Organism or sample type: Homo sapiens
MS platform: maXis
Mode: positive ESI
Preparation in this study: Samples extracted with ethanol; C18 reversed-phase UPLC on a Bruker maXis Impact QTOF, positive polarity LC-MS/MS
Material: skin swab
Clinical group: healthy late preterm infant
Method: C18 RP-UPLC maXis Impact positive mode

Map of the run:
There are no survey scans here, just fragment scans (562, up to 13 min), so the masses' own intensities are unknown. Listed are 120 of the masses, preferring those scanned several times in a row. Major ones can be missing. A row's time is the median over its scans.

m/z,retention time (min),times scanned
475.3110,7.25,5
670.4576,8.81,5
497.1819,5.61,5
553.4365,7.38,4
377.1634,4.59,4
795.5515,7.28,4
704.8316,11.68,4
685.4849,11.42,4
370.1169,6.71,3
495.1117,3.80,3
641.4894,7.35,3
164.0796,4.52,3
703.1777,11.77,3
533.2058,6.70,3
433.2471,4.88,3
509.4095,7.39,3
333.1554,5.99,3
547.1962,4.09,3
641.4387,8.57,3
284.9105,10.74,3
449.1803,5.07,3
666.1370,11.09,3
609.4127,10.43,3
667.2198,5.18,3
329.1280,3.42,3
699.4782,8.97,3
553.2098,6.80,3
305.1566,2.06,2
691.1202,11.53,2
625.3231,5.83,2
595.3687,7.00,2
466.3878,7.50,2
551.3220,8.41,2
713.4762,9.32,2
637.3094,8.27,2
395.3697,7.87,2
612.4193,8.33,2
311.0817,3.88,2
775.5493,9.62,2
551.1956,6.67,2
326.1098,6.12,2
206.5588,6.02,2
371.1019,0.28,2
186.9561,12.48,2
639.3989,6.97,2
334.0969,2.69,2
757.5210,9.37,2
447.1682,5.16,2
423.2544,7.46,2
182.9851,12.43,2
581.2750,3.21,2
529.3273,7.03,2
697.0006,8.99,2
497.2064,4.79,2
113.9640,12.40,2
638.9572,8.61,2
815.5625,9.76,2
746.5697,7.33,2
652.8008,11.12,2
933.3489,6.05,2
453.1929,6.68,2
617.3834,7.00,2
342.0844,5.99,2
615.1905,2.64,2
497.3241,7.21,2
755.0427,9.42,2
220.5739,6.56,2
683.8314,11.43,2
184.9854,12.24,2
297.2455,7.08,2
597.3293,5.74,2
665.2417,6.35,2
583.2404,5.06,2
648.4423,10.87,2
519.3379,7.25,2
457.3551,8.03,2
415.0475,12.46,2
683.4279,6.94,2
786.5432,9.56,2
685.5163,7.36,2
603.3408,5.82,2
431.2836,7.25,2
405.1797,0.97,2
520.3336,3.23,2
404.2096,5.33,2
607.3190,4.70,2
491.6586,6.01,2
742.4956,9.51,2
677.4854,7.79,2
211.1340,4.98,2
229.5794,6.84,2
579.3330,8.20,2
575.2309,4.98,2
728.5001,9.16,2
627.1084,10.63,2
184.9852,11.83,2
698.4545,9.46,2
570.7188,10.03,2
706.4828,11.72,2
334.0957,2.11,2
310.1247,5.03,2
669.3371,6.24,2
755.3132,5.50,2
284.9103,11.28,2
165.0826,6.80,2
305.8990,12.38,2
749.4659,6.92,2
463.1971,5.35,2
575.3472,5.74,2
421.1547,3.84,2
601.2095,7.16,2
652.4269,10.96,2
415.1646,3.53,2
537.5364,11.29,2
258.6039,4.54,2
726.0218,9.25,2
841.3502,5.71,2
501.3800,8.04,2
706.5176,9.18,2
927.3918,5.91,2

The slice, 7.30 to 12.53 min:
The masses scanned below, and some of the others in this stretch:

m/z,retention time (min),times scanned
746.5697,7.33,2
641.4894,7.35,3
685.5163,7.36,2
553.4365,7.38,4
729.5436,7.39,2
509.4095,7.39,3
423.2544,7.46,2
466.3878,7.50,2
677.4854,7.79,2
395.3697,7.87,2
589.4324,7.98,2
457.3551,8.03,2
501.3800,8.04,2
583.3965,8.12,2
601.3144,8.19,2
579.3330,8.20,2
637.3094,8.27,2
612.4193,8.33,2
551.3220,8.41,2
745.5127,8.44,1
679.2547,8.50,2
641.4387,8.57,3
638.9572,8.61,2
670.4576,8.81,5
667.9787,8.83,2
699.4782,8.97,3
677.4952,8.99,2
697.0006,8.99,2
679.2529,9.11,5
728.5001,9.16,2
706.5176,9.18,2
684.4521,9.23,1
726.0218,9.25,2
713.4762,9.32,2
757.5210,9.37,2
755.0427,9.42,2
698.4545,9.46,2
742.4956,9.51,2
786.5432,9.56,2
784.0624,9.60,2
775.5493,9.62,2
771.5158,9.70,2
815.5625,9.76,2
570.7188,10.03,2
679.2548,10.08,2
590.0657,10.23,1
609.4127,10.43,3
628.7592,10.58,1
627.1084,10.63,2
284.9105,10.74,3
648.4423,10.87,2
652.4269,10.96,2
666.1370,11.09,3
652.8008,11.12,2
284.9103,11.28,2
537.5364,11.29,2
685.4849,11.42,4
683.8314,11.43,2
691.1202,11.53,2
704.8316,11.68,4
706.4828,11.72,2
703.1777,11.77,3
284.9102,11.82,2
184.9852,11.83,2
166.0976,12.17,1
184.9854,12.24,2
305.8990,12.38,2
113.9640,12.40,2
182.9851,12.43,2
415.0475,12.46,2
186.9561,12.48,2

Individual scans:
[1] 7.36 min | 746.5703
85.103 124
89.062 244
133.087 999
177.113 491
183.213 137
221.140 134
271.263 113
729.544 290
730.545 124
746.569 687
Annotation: Ion C37H80NO13+, likely [M+NH4]+ of C37H76O13; structure open. A better scan would help confirm this. Estimated probability 0.74.
Ranked candidates for C37H76O13 [M+NH4]+: CCCCCCCCCCCCCOCCOCCOCCOCCOCCOCCOCCOCCOCCOCCOCCOCCO: 32%; none of these: 68%
Assigned peaks: 85.103 C6H13+; 133.087 C6H13O3+; 177.113 C8H17O4+; 183.213 C13H27+; 221.140 C10H21O5+; 271.263 C17H35O2+; 729.544 C37H77O13+ (NH3 lost); 746.569 C37H80NO13+ precursor

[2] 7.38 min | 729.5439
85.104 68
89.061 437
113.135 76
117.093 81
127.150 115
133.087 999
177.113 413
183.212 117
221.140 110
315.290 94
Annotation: Appears at about the same time as scan 1, and the two masses fit one molecule, C37H76O13, as [M+NH4]+ there and [M+H]+ here. The ion is then C37H77O13+.
Assigned peaks: 89.061 C4H9O2+; 113.135 C8H17+; 117.093 C6H13O2+; 127.150 C9H19+; 133.087 C6H13O3+; 177.113 C8H17O4+; 183.212 C13H27+; 221.140 C10H21O5+; 315.290 C19H39O3+

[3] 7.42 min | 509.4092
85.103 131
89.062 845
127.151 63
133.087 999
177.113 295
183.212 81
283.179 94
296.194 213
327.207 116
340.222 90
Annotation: Ion C27H57O8+, likely [M+H]+ of C27H56O8; structure open. Estimated probability 0.81. Likely class: Organooxygen compounds. A better scan would help confirm this.
Ranked candidates for C27H56O8 [M+H]+: CCCCCCCCCCCCCOCCOCCOCCOCCOCCOCCOCCO: 10%; CC(C)CCCCCCCCCCOCCOCCOCCOCCOCCOCCOCCO: 8%; none of these: 82%
Assigned peaks: 85.103 C6H13+; 183.212 C13H27+; 283.179 C12H27O7+

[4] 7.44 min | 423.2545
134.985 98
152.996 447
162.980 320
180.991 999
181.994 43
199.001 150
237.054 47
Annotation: Tentatively dibutyl 2-dibutoxyphosphorylbutanedioate, CCCCOC(=O)CC(C(=O)OCCCC)P(=O)(OCCCC)OCCCC (C20H39O7P, [M+H]+). A better scan would help confirm this. Estimated probability 0.53.
Ranked candidates for C20H39O7P [M+H]+: dibutyl 2-dibutoxyphosphorylbutanedioate, CCCCOC(=O)CC(C(=O)OCCCC)P(=O)(OCCCC)OCCCC: 53%; none of these: 47%
Assigned peaks: 134.985 C3H4O4P+; 152.996 C3H6O5P+; 162.980 C4H4O5P+; 180.991 C4H6O6P+; 237.054 C8H14O6P+ (C12H26O lost)

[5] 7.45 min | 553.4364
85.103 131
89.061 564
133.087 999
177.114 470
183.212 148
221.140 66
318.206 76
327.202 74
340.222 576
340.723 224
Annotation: Ion C29H61O9+, likely [M+H]+ of C29H60O9; structure open. Estimated probability 0.82. Likely class: Organooxygen compounds. A better scan would help confirm this.
Ranked candidates for C29H60O9 [M+H]+: CCCCCCCCCCCCCOCCOCCOCCOCCOCCOCCOCCOCCO: 19%; none of these: 81%
Assigned peaks: 85.103 C6H13+; 89.061 C4H9O2+; 133.087 C6H13O3+; 177.114 C8H17O4+; 183.212 C13H27+; 221.140 C10H21O5+; 327.202 C14H31O8+

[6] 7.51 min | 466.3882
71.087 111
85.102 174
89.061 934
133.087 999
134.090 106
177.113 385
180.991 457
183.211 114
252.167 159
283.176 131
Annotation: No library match. No confident formula. Small ions: 89.061 C4H9O2+, 85.102 C6H13+, 71.087 C5H11+. Often a marker: 89.061 (polyethylene glycol unit); isomers are possible.

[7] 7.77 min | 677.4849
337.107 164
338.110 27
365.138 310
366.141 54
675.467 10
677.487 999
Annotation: Tentative composition C34H70NaO11+. This ion alone may not settle the call.

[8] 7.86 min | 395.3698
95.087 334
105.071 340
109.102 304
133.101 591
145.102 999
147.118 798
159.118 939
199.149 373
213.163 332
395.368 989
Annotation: Tentative composition C29H47+. Estimated probability 0.88. Likely class: Steroids and steroid derivatives.
Ranked candidates: Ikshusterol, CCC(CCC(C)C1CCC2C3C(O)C=C4CC(O)CCC4(C)C3CCC12C)C(C)C as [M+H-2H2O]+: 19%; Stigmast-4-ene-3,6-diol, CCC(CCC(C)C1CCC2C3CC(O)C4=CC(O)CCC4(C)C3CCC12C)C(C)C as [M+H-2H2O]+: 4%; CCC(CCC(C)C1CCC2C3C=CC4=CC=CCC4(C)C3CCC12C)C(C)C as [M+H]+: 4%; none of these: 73%
Assigned peaks: 95.087 C7H11+; 105.071 C8H9+; 109.102 C8H13+; 133.101 C10H13+; 145.102 C11H13+; 147.118 C11H15+; 159.118 C12H15+; 199.149 C15H19+ (C14H28 lost); 213.163 C16H21+ (C13H26 lost); 395.368 C29H47+ precursor

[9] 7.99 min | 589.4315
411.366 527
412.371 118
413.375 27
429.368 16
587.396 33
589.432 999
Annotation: Ion formula C30H62NaO9+; adduct and structure open. This ion alone may not settle the call.

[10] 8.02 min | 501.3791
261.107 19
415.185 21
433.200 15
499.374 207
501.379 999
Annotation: Tentative composition C26H54NaO7+. This ion alone may not settle the call.

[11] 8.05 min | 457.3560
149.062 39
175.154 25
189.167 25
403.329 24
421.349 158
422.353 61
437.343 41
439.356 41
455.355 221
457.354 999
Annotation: Tentative composition C30H47O3+. What was isolated is the M+2 isotope of that ion.

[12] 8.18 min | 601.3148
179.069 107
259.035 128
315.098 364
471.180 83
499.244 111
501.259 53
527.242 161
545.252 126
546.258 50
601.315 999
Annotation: Ion C28H51NaO10P+, likely [M+Na]+ of C28H51O10P; structure open. A better scan would help confirm this. Estimated probability 0.77.
Assigned peaks: 471.180 C20H33NaO9P+ (C8H18O lost); 527.242 C24H41NaO9P+ (C4H10O lost); 545.252 C24H43NaO10P+ (C4H8 lost); 601.315 C28H51NaO10P+ precursor

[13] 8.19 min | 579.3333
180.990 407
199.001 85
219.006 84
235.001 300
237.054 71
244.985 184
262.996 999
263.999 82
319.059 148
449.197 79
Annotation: Comes out with scan 12, and the two masses fit one molecule, C28H51O10P, as [M+Na]+ there and [M+H]+ here. The ion is then C28H52O10P+.
Ranked candidates for C28H51O10P [M+H]+: CCCCOC(=O)CC(C(=O)OCCCC)P(=O)(OCCCC)C(CC(=O)OCCCC)C(=O)OCCCC (in silico): 13%; none of these: 87%
Assigned peaks: 180.990 C4H6O6P+; 244.985 C8H6O7P+; 449.197 C20H34O9P+ (C8H18O lost)

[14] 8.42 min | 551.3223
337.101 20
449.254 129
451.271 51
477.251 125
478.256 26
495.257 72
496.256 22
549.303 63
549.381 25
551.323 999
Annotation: Tentative composition C33H44FN2O4+. A better scan would help confirm this. Estimated probability 0.68.
Ranked candidates for C33H43FN2O4 [M+H]+: Cc1nc2c(cc(C3CCC(C)(C)CC3)n2C)c(-c2cc(F)c3c(c2C)CCCO3)c1C(OC(C)(C)C)C(=O)O: 27%; none of these: 73%
Assigned peaks: 337.101 C19H14FN2O3+; 449.254 C29H34FO3+ (C4H10N2O lost); 477.251 C29H34FN2O3+ (C4H10O lost); 551.323 C33H44FN2O4+ precursor

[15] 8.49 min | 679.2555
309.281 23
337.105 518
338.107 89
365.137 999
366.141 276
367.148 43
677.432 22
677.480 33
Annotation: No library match. Tentative formulas, best first: C33H43O15+, score 0.14.

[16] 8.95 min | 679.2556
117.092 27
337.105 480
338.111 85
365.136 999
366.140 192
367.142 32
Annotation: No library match. Tentative formulas, best first: C33H43O15+, score 0.15; C28H43N2O17+, score 0.08.

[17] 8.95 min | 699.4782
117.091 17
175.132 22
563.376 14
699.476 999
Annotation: Tentative composition C38H69NO8P+. What was isolated is the M+1 isotope of that ion. Estimated probability 0.53.

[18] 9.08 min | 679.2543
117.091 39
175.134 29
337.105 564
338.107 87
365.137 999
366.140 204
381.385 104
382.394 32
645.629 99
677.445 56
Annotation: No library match. Tentative formulas, best first: C40H39O10+, score 0.33.

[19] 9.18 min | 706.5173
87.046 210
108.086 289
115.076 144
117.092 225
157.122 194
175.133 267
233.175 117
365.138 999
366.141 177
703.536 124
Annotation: Tentative composition C41H73NO6P+. This ion alone may not settle the call.

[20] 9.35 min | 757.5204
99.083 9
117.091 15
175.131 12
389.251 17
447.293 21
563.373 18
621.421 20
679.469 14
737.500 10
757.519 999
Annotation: Tentative composition C42H75N2NaO6P+. This ion alone may not settle the call.

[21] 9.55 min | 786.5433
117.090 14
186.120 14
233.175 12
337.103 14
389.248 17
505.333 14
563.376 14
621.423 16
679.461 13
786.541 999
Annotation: Probably PC O-36:6, C44H78NO7P, as [M+Na]+. This ion alone may not settle the call. Estimated probability 0.73.
Assigned peaks: 117.090 C6H13O2+; 233.175 C12H25O4+; 786.541 C44H78NNaO7P+ precursor

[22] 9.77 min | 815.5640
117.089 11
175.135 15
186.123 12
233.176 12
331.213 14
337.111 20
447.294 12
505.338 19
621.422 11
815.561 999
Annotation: Tentative composition C46H81NaO8P+. This ion alone may not settle the call. Estimated probability 0.61.
Assigned peaks: 117.089 C6H13O2+; 175.135 C9H19O3+; 233.176 C12H25O4+; 505.338 C28H51NaO4P+; 815.561 C46H81NaO8P+ precursor

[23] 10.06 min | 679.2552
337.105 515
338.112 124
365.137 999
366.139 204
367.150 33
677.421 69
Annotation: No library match. Tentative formulas, best first: C40H39O10+, score 0.13.

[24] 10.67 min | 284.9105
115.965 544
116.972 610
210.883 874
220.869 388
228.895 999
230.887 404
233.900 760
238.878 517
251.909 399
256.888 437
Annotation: Reads as inorganic or metal-containing ion. Estimated probability 0.80.

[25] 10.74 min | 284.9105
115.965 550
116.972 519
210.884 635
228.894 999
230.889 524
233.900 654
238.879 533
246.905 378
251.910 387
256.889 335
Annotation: Reads as inorganic or metal-containing ion. Estimated probability 0.80.

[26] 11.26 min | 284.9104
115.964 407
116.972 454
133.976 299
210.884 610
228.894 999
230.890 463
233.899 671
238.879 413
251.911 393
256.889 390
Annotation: Reads as inorganic or metal-containing ion. Estimated probability 0.80.

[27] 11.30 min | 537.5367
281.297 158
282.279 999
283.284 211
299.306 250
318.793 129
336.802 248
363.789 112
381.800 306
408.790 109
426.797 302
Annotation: Tentatively N-[2-(hexadecanoylamino)ethyl]hexadecanamide, CCCCCCCCCCCCCCCC(=O)NCCNC(=O)CCCCCCCCCCCCCCC or a related isomer (C34H68N2O2, [M+H]+). Much of the strong signal is not assigned to this ion.

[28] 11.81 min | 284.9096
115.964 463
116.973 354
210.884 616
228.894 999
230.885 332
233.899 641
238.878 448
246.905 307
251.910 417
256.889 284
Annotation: Reads as inorganic or metal-containing ion. Estimated probability 0.80.

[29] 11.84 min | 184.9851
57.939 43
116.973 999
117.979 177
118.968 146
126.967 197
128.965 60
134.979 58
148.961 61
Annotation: Reads as inorganic or metal-containing ion. Estimated probability 0.80.

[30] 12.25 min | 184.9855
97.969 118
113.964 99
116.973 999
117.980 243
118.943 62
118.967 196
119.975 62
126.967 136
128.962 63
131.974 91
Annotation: Reads as inorganic or metal-containing ion. Estimated probability 0.80.

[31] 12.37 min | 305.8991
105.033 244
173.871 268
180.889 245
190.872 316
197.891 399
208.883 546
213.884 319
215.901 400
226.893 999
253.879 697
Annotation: Reads as inorganic or metal-containing ion. Estimated probability 0.80.

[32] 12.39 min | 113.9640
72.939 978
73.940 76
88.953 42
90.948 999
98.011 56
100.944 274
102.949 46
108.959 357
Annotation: Reads as inorganic or metal-containing ion. Estimated probability 0.80.

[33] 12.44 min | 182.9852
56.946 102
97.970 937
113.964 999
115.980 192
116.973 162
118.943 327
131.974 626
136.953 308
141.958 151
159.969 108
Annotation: Reads as inorganic or metal-containing ion. Estimated probability 0.80.

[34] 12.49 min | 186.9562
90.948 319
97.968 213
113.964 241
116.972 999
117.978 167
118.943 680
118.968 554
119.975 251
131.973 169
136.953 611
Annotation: Reads as inorganic or metal-containing ion. Estimated probability 0.80.

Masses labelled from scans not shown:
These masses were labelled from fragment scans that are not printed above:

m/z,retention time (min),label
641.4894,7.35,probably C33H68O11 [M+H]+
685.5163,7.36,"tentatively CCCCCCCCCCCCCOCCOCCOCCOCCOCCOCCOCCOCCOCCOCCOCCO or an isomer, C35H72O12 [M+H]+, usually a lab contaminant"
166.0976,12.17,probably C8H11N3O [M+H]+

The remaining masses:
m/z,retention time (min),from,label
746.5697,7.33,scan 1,probably C37H76O13 [M+NH4]+
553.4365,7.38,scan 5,probably C29H60O9 [M+H]+
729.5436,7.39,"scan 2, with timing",probably [M+H]+ of the molecule that gives 746.5697 (C37H76O13)
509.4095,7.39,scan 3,probably C27H56O8 [M+H]+
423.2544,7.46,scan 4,"tentatively dibutyl 2-dibutoxyphosphorylbutanedioate, C20H39O7P [M+H]+, usually a lab contaminant"
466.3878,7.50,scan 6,not assigned
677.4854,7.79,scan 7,tentatively C34H70NaO11+
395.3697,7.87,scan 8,tentatively C29H47+
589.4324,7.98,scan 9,probably C30H62NaO9+
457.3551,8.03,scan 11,perhaps an isotope peak of C30H47O3+
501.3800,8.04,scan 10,tentatively C26H54NaO7+
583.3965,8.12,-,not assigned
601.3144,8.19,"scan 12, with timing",probably [M+Na]+ of the molecule that gives 579.3330 (C28H51O10P)
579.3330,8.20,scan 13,probably C28H51O10P [M+H]+
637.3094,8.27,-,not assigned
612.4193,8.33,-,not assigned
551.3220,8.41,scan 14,tentatively C33H44FN2O4+
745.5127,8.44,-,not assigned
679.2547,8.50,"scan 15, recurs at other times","not assigned (perhaps background, or a peak's tail)"
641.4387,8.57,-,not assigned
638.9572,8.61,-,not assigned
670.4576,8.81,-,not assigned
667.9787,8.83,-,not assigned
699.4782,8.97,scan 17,perhaps an isotope peak of C38H69NO8P+
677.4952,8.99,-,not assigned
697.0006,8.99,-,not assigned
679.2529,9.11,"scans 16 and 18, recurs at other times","not assigned (perhaps background, or a peak's tail)"
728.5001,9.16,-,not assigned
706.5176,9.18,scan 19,tentatively C41H73NO6P+
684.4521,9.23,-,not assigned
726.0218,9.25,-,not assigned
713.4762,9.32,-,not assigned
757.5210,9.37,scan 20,tentatively C42H75N2NaO6P+
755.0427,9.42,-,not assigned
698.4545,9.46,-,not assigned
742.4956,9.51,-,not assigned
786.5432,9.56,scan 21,"likely PC O-36:6, C44H78NO7P [M+Na]+"
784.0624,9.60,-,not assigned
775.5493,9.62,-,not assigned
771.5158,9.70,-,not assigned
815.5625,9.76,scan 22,tentatively C46H81NaO8P+
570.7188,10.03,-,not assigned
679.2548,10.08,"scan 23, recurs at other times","not assigned (perhaps background, or a peak's tail)"
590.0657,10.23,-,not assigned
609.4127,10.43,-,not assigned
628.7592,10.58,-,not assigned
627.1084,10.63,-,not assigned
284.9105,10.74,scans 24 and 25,probably an inorganic or metal-containing ion
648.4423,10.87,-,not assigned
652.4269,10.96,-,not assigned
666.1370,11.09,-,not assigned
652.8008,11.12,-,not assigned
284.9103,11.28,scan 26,probably an inorganic or metal-containing ion
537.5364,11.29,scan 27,"tentatively N-[2-(hexadecanoylamino)ethyl]hexadecanamide or an isomer, C34H68N2O2 [M+H]+ (the spectrum may be mixed), usually a lab contaminant"
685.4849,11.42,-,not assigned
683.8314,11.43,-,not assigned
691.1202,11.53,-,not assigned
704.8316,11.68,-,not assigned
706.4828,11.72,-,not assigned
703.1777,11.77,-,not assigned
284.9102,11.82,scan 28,probably an inorganic or metal-containing ion
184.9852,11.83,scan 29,probably an inorganic or metal-containing ion
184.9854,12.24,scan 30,probably an inorganic or metal-containing ion
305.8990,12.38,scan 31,probably an inorganic or metal-containing ion
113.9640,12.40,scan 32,probably an inorganic or metal-containing ion
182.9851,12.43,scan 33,probably an inorganic or metal-containing ion
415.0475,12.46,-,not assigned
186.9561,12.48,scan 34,probably an inorganic or metal-containing ion

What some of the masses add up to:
- At 7.33 min, 2 masses probably come from one molecule, C37H76O13: 746.5697 [M+NH4]+ and 729.5436 [M+H]+.
- At 8.20 min, 2 masses probably come from one molecule, C28H51O10P: 579.3330 [M+H]+ and 601.3144 [M+Na]+.